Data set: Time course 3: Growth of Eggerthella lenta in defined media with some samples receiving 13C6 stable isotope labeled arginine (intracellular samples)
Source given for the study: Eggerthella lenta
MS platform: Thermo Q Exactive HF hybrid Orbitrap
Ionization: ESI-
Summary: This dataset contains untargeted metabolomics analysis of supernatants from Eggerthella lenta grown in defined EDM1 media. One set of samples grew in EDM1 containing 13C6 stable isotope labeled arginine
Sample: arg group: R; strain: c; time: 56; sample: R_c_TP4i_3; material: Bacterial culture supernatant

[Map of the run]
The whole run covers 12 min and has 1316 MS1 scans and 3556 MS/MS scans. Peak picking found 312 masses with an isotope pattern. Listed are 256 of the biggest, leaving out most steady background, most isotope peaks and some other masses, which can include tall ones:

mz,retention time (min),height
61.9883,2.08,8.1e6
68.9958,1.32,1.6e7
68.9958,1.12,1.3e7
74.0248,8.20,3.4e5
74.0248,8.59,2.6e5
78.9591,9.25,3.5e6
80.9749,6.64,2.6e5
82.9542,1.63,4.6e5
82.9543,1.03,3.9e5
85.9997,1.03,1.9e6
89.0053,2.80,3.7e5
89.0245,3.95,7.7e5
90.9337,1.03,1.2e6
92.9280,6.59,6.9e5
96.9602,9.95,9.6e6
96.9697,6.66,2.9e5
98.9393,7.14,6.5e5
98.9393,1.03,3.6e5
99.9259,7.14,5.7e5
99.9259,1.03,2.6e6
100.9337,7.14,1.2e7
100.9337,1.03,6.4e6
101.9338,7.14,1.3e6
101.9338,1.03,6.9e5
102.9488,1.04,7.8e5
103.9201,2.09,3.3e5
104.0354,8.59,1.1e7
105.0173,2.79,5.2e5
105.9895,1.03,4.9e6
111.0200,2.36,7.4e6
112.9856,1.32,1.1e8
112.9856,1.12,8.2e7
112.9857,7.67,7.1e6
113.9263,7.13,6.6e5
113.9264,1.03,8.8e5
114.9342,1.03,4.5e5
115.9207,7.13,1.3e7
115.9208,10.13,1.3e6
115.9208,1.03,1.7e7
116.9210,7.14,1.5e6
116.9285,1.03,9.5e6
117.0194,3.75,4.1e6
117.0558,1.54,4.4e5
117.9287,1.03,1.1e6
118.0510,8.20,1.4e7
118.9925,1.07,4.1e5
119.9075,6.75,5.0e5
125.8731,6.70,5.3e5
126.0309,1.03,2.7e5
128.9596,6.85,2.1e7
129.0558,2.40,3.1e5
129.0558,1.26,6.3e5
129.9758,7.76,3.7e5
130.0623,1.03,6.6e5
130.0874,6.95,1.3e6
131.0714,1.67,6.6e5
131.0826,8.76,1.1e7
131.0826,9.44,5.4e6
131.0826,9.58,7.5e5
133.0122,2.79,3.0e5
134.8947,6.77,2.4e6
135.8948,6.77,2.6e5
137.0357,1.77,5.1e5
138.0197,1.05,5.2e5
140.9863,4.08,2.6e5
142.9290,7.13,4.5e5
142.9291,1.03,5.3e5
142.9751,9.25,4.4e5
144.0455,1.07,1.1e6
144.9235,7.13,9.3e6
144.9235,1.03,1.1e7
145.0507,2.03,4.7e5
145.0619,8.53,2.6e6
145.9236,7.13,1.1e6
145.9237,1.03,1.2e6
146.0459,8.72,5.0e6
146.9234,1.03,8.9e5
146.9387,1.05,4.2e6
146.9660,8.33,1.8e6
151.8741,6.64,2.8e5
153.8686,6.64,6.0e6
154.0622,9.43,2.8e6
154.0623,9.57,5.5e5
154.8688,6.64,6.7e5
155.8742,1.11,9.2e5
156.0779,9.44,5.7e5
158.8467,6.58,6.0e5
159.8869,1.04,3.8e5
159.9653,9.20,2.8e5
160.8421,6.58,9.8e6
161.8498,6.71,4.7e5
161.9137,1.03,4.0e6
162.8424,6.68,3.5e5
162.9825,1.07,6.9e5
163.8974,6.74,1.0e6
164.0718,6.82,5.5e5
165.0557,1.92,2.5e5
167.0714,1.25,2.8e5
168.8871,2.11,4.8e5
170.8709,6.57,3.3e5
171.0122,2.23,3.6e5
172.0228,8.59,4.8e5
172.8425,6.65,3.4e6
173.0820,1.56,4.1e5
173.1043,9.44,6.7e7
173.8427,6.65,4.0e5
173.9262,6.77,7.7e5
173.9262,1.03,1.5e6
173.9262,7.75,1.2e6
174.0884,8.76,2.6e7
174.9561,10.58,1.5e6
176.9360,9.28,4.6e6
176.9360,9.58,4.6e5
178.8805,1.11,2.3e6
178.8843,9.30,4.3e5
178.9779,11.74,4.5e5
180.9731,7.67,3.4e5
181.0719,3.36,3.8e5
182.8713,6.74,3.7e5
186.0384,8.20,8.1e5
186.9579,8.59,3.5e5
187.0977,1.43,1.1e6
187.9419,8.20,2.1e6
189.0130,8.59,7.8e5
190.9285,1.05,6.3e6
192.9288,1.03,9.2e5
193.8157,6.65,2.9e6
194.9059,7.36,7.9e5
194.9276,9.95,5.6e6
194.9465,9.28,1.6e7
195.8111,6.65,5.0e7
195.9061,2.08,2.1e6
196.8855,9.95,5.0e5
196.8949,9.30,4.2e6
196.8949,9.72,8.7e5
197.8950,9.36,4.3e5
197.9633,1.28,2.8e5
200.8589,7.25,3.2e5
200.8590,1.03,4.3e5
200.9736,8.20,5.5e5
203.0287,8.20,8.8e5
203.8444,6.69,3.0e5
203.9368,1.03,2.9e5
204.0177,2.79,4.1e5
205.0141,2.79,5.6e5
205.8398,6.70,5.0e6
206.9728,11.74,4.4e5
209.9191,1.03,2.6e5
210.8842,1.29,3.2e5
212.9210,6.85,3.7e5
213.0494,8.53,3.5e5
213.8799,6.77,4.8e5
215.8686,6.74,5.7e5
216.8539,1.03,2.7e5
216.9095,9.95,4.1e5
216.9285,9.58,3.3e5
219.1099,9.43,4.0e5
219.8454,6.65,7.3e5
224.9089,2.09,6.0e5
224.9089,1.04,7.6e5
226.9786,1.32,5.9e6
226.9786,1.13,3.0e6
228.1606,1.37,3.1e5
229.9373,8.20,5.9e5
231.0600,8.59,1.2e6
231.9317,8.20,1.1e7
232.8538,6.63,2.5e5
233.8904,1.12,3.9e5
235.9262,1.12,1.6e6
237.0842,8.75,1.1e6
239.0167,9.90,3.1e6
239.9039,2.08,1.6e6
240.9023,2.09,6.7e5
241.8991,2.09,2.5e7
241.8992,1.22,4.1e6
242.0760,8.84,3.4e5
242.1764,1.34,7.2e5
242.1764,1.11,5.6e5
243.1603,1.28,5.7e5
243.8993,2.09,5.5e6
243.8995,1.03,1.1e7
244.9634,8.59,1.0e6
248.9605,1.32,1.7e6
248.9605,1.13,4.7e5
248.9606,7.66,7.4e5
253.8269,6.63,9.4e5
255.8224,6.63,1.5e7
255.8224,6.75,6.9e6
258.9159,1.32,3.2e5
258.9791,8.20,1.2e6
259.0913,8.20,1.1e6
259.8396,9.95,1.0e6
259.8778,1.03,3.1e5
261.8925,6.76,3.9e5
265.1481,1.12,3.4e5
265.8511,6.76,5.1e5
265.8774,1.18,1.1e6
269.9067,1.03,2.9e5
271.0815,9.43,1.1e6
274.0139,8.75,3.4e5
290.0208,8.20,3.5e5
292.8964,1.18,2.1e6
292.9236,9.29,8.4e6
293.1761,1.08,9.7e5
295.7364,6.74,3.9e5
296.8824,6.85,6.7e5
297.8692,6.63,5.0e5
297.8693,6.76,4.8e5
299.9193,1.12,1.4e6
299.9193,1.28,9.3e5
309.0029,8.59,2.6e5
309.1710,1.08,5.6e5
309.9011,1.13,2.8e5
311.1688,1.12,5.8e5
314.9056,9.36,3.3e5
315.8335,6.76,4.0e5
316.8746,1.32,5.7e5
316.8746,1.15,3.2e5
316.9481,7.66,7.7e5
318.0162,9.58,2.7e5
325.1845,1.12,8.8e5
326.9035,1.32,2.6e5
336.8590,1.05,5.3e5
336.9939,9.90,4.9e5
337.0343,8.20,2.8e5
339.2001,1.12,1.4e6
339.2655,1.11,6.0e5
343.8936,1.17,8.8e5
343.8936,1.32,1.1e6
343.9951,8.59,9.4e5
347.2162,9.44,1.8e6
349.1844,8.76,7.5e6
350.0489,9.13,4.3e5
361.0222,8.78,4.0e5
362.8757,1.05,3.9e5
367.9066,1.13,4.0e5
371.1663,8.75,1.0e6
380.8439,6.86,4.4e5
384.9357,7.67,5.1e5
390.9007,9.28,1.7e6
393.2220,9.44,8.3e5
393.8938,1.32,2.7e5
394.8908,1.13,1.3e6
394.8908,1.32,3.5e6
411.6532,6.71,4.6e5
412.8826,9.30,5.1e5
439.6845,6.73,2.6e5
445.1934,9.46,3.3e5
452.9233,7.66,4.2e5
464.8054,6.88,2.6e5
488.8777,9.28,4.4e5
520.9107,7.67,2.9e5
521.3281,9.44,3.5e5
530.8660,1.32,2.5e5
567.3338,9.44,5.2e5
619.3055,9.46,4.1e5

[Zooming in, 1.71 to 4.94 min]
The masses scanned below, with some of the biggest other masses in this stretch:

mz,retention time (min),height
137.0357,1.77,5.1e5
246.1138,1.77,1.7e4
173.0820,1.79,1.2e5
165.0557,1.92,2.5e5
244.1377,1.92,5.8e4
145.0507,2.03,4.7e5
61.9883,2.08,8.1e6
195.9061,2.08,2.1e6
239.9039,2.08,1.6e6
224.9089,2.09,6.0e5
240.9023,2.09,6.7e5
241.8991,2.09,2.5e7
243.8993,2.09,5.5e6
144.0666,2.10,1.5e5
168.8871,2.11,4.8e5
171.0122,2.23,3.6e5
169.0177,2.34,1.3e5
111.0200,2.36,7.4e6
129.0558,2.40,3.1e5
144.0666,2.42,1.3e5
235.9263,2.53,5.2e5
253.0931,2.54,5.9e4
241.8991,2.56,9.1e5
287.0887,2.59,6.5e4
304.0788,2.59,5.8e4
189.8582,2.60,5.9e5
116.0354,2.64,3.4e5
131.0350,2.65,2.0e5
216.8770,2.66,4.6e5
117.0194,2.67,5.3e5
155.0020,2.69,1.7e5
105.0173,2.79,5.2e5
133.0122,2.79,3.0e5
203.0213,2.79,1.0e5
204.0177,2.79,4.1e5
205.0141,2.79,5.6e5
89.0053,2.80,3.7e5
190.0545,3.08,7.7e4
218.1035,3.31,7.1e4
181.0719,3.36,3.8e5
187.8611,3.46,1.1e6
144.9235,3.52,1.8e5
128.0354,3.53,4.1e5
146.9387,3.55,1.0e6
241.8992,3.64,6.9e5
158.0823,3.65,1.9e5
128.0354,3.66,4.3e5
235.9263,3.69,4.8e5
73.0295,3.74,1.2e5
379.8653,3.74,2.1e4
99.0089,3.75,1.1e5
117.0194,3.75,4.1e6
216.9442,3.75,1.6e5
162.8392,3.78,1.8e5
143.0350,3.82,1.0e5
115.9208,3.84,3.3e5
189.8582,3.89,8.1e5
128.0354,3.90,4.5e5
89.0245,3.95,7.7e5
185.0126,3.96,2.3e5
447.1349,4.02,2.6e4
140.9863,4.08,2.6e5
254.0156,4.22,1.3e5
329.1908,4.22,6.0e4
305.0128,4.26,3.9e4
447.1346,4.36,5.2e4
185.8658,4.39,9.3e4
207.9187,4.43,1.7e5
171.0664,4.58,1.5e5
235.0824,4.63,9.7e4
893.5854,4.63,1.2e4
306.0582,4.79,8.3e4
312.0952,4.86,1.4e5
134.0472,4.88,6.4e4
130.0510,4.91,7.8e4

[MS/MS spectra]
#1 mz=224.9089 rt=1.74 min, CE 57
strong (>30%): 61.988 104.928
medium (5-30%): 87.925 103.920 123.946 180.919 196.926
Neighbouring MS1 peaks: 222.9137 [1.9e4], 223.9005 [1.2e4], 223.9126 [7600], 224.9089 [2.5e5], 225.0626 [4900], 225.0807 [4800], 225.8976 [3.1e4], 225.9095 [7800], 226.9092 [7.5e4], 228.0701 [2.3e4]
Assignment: Likely inorganic or metal-containing ion.

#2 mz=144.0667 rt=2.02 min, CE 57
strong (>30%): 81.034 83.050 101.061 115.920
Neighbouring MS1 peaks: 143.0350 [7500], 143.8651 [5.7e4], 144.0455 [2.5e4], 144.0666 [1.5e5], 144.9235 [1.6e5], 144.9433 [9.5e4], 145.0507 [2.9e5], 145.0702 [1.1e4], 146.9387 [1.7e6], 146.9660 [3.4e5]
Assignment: Ion C6H10NO3-, likely [M-H]- of C6H11NO3; structure open.
Structure candidates for C6H11NO3 [M-H]-, most likely first: Allysine, NC(CCCC=O)C(=O)O: 0.34; adipamic acid, NC(=O)CCCCC(=O)O: 0.04; none of these: 0.62

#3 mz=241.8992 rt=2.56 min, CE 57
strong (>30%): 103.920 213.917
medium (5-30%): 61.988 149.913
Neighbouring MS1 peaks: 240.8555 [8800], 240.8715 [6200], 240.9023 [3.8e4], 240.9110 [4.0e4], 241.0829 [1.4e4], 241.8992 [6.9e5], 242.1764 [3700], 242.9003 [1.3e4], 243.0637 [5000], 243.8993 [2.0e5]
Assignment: Likely inorganic or metal-containing ion.

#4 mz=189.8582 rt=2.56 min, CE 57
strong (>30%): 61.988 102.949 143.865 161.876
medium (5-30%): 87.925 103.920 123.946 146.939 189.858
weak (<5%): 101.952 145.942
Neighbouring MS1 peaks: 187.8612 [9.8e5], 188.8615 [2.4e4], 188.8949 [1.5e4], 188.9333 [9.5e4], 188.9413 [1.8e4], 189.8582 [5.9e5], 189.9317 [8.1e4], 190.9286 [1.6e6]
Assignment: Likely inorganic or metal-containing ion.

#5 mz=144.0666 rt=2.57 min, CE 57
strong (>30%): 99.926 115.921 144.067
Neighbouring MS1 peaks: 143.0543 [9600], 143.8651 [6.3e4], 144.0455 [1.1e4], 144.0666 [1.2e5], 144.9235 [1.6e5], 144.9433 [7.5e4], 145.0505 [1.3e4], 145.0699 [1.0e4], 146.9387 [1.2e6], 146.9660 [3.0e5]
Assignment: The ion is C6H10NO3-. This scan alone may not settle the call.

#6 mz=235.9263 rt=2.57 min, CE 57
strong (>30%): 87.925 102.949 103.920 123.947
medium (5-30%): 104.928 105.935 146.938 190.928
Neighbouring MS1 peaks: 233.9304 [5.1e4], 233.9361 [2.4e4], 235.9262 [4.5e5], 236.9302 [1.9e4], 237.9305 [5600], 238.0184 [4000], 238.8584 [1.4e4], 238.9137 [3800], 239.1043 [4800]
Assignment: Likely inorganic or metal-containing ion.

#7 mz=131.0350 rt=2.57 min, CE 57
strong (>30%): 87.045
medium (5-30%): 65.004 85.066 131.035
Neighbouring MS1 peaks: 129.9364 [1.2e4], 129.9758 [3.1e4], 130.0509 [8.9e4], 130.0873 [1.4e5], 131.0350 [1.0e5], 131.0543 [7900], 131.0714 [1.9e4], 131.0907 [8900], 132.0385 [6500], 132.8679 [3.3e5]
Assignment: Ion C5H7O4-, likely [M-H]- of C5H8O4; structure open. This scan alone may not settle the call.
Structure candidates for C5H8O4 [M-H]-, most likely first: 2-hydroxy-2-methyl-3-oxobutanoic acid, CC(=O)C(C)(O)C(=O)O: 0.06; 5-hydroxy-3-oxopentanoic acid, O=C(O)CC(=O)CCO: 0.05; Dimethylmalonic acid, CC(C)(C(=O)O)C(=O)O: 0.05; none of these: 0.84

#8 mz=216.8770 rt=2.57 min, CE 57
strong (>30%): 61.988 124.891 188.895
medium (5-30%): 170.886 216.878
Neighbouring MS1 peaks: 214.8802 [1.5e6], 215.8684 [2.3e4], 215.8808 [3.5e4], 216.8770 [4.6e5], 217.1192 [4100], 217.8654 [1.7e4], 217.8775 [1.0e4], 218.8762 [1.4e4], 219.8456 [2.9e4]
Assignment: Likely inorganic or metal-containing ion.

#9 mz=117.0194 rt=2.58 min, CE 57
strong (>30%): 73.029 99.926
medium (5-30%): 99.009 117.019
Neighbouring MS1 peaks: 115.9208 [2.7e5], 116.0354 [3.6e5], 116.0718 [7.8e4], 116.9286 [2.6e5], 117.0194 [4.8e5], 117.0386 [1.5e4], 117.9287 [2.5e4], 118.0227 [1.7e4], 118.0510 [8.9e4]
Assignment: Peaks explained: 99.009 C4H3O3-, 73.029 C3H5O2-. Likely Succinic acid, O=C(O)CCC(=O)O (C4H6O4, [M-H]-).

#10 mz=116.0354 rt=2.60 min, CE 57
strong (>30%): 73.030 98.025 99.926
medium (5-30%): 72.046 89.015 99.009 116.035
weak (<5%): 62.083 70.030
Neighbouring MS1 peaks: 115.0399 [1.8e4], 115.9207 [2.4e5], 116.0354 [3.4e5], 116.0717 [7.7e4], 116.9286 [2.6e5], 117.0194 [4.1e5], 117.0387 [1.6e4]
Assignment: Peaks explained: 99.009 C4H3O3-, 98.025 C4H4NO2-, 73.030 C3H5O2-, 72.046 C3H6NO-. The ion is C4H6NO3-. The spectrum may be mixed.

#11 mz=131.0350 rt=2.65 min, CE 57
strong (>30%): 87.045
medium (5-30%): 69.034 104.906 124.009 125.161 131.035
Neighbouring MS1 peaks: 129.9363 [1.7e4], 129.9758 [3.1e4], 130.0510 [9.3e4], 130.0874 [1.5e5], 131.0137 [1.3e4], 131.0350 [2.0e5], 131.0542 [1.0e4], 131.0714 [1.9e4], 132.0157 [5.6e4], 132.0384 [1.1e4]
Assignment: Ion C5H7O4-, likely [M-H]- of C5H8O4; structure open.

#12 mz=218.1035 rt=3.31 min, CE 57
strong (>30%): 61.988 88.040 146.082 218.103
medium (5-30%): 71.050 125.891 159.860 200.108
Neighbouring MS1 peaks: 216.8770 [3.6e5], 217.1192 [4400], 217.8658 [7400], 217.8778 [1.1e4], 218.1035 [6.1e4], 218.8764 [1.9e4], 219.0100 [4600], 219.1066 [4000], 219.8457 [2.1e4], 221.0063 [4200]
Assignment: The ion is C9H16NO5-.

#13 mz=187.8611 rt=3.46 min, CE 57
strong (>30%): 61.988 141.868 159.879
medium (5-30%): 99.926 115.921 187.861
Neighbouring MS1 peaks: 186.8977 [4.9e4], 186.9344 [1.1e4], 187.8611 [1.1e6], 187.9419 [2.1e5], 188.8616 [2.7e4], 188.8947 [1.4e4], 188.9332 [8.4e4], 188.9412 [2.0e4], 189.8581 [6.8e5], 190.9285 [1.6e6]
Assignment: Likely inorganic or metal-containing ion.

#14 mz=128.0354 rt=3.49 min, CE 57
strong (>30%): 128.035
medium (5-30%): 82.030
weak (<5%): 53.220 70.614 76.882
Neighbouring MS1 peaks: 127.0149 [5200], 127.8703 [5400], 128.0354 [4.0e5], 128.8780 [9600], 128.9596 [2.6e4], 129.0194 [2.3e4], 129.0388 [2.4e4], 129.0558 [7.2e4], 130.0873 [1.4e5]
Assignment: The ion is C5H6NO3-. This scan alone may not settle the call.

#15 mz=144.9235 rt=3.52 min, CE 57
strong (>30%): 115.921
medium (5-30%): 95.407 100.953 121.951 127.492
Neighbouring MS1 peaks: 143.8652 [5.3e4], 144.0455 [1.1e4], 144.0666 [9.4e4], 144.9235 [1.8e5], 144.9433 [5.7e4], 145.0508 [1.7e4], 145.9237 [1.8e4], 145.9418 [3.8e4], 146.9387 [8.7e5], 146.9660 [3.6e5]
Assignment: Likely inorganic or metal-containing ion.

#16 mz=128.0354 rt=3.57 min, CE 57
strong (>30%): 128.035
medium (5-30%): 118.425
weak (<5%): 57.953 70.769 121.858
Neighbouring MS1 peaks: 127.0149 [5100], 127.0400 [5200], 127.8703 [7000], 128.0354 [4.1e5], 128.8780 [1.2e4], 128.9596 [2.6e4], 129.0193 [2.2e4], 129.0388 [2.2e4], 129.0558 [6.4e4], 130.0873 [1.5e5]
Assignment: The ion is C5H6NO3-. This scan alone may not settle the call.

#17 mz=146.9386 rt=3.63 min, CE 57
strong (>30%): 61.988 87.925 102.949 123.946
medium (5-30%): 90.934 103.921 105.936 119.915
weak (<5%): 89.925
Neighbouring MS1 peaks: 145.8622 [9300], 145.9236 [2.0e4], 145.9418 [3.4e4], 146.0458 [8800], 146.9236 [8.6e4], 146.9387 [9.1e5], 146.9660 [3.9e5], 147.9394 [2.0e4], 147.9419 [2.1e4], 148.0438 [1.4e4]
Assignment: Likely inorganic or metal-containing ion.

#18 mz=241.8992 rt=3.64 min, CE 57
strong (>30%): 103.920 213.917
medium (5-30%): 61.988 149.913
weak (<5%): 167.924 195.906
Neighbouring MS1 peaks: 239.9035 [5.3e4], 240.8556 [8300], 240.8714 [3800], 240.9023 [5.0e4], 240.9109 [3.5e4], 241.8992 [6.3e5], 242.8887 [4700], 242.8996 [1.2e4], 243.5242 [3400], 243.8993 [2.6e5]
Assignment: Likely inorganic or metal-containing ion.

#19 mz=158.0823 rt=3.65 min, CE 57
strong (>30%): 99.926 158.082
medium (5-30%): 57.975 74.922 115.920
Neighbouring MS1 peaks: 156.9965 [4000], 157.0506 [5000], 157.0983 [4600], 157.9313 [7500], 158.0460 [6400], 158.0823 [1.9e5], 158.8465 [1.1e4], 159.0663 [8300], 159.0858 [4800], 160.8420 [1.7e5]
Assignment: Ion formula probably C7H12NO3-.

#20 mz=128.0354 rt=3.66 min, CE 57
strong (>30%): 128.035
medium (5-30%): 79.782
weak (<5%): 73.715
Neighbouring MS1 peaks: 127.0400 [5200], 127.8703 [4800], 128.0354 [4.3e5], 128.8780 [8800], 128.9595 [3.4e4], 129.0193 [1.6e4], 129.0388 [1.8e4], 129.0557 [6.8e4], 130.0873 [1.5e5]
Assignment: Ion formula probably C5H6NO3-. This scan alone may not settle the call.

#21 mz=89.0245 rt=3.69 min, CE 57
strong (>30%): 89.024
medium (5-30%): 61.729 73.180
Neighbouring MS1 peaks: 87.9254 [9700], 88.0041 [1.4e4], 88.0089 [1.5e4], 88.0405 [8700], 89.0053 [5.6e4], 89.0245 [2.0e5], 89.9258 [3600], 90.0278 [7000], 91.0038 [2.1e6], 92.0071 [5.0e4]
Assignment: The ion is C3H5O3-. This scan alone may not settle the call.

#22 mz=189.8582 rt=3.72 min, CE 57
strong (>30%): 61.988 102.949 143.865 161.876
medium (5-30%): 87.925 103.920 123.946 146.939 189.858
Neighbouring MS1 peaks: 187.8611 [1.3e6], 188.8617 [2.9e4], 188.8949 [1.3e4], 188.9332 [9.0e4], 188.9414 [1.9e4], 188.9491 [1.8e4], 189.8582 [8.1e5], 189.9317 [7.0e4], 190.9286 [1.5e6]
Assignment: Likely inorganic or metal-containing ion.

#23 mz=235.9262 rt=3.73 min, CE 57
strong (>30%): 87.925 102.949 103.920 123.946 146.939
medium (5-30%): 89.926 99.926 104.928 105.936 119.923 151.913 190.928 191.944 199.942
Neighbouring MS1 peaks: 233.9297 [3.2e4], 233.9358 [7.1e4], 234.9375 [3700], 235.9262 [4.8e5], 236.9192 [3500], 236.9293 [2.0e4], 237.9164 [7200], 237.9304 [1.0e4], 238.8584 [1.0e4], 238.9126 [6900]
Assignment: Likely inorganic or metal-containing ion.

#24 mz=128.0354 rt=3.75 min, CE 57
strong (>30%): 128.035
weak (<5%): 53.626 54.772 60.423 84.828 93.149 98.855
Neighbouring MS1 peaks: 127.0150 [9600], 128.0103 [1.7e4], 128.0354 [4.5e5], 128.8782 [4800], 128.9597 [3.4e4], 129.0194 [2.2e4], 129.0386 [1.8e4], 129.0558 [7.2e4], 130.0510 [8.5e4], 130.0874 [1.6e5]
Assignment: Ion formula probably C5H6NO3-. This scan alone may not settle the call.

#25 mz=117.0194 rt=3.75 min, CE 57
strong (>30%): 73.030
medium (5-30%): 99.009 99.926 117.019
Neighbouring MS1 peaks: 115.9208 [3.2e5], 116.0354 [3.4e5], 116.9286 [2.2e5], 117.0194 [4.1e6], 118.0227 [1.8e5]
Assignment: Fragment formulas: 99.009 C4H3O3-, 73.030 C3H5O2-. Likely Succinic acid, O=C(O)CCC(=O)O (C4H6O4, [M-H]-).
Structure candidates for C4H6O4 [M-H]-, most likely first: Succinic acid, O=C(O)CCC(=O)O: 0.74; none of these: 0.26

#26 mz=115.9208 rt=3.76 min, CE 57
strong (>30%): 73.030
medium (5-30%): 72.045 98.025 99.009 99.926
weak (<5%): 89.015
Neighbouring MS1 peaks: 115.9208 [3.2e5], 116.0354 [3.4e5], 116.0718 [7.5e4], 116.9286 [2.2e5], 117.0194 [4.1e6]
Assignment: No annotation. The spectrum may be mixed.

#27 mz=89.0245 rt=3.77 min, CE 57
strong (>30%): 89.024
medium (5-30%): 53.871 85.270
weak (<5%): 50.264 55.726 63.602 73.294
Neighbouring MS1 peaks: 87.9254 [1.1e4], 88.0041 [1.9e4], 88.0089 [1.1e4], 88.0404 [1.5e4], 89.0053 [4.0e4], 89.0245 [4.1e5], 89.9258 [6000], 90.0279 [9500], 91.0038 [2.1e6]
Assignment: The ion is C3H5O3-. This scan alone may not settle the call.

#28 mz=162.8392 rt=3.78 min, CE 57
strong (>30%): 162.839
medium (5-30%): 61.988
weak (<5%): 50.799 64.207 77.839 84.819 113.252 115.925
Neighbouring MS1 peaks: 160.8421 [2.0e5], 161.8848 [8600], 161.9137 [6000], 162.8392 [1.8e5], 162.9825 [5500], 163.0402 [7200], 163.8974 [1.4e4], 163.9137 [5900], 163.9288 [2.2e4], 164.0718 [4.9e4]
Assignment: Likely inorganic or metal-containing ion. This scan alone may not settle the call.

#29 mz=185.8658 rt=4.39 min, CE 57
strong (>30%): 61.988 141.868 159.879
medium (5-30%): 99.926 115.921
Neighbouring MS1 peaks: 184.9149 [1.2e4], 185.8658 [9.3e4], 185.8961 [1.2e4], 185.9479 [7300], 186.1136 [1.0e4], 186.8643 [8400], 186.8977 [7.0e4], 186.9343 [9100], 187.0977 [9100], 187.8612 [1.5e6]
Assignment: Likely inorganic or metal-containing ion.

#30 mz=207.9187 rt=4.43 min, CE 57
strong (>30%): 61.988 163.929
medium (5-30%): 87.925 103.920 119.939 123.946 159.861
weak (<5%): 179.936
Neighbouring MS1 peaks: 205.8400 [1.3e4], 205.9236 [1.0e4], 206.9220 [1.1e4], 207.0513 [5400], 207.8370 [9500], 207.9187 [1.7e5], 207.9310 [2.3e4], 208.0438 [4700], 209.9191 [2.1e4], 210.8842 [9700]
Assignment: Likely inorganic or metal-containing ion.

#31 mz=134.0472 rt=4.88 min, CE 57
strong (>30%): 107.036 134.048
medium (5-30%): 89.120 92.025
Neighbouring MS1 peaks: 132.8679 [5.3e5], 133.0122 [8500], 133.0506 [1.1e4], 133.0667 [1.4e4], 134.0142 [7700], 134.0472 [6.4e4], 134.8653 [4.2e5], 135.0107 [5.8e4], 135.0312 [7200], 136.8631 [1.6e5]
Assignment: Fragment formulas: 107.036 C4H3N4-, 92.025 C4H2N3-. The ion is C5H4N5-.

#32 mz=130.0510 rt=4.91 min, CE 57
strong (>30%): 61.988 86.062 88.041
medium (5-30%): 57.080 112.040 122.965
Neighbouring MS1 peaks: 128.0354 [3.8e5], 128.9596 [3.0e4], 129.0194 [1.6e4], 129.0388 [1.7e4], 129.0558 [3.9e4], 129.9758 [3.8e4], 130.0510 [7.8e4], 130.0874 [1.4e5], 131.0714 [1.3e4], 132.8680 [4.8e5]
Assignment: Peaks explained: 112.040 C5H6NO2-, 88.041 C3H6NO2-, 86.062 C4H8NO-. The ion is C5H8NO3-.

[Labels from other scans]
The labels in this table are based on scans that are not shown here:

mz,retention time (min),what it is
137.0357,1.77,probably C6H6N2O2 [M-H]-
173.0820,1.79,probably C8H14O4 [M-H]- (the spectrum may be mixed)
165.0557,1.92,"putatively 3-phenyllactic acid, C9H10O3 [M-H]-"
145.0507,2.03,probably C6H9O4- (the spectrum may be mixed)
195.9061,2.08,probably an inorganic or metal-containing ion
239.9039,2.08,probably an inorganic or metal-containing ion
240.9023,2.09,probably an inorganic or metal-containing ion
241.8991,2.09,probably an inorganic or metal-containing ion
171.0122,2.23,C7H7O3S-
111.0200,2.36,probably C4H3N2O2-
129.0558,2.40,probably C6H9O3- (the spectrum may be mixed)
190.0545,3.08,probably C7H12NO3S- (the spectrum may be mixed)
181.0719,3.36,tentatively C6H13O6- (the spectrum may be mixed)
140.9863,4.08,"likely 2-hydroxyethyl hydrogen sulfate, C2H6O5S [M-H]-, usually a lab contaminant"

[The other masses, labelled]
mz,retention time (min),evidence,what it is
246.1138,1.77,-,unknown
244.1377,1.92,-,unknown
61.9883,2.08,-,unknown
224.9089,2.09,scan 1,probably an inorganic or metal-containing ion
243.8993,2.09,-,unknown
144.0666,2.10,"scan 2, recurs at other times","probably C6H11NO3 [M-H]- (perhaps background, or a peak's tail)"
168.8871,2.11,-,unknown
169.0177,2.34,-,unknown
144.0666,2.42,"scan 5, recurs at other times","probably C6H10NO3- (perhaps background, or a peak's tail)"
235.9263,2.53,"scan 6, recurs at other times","probably an inorganic or metal-containing ion (perhaps background, or a peak's tail)"
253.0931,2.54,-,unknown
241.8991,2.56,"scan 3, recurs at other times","probably an inorganic or metal-containing ion (perhaps background, or a peak's tail)"
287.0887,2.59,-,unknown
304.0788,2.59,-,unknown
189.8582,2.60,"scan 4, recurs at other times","probably an inorganic or metal-containing ion (perhaps background, or a peak's tail)"
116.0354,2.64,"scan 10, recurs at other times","C4H6NO3- (the spectrum may be mixed) (perhaps background, or a peak's tail)"
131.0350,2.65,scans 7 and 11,probably C5H8O4 [M-H]-
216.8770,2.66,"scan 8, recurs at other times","probably an inorganic or metal-containing ion (perhaps background, or a peak's tail)"
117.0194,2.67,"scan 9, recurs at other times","likely Succinic acid, C4H6O4 [M-H]- (perhaps background, or a peak's tail)"
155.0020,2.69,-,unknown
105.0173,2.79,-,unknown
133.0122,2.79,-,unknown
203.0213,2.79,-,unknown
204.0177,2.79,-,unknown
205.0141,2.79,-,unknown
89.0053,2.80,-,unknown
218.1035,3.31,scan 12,C9H16NO5-
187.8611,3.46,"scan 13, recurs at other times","probably an inorganic or metal-containing ion (perhaps background, or a peak's tail)"
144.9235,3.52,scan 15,probably an inorganic or metal-containing ion
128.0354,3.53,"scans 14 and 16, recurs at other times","probably C5H6NO3- (perhaps background, or a peak's tail)"
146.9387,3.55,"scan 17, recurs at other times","probably an inorganic or metal-containing ion (perhaps background, or a peak's tail)"
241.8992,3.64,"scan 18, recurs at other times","probably an inorganic or metal-containing ion (perhaps background, or a peak's tail)"
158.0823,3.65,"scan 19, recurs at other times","tentatively C7H12NO3- (perhaps background, or a peak's tail)"
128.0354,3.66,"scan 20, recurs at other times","tentatively C5H6NO3- (perhaps background, or a peak's tail)"
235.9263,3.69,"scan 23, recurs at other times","probably an inorganic or metal-containing ion (perhaps background, or a peak's tail)"
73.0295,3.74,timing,probably an in-source fragment of the molecule that gives 117.0194 (likely Succinic acid)
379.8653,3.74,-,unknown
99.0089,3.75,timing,probably [M-H-H2O]- of the molecule that gives 117.0194 (likely Succinic acid)
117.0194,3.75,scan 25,"likely Succinic acid, C4H6O4 [M-H]-"
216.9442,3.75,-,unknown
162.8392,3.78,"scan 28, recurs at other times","probably an inorganic or metal-containing ion (perhaps background, or a peak's tail)"
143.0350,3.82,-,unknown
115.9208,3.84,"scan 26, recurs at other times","unknown (perhaps background, or a peak's tail)"
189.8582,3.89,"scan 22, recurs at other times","probably an inorganic or metal-containing ion (perhaps background, or a peak's tail)"
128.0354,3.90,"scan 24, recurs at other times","tentatively C5H6NO3- (perhaps background, or a peak's tail)"
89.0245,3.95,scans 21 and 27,probably C3H5O3-
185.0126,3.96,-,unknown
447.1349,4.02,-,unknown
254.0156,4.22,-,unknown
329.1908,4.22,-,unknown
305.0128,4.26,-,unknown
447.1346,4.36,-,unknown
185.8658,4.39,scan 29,probably an inorganic or metal-containing ion
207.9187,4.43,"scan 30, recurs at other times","probably an inorganic or metal-containing ion (perhaps background, or a peak's tail)"
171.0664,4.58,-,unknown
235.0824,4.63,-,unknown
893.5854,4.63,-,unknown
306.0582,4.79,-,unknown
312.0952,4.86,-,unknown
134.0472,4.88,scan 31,C5H4N5-
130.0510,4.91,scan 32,C5H8NO3-

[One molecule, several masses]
- At 3.75 min, 3 masses probably come from one molecule, likely Succinic acid (C4H6O4): 117.0194 [M-H]-, 99.0089 [M-H-H2O]- and 73.0295 fragment.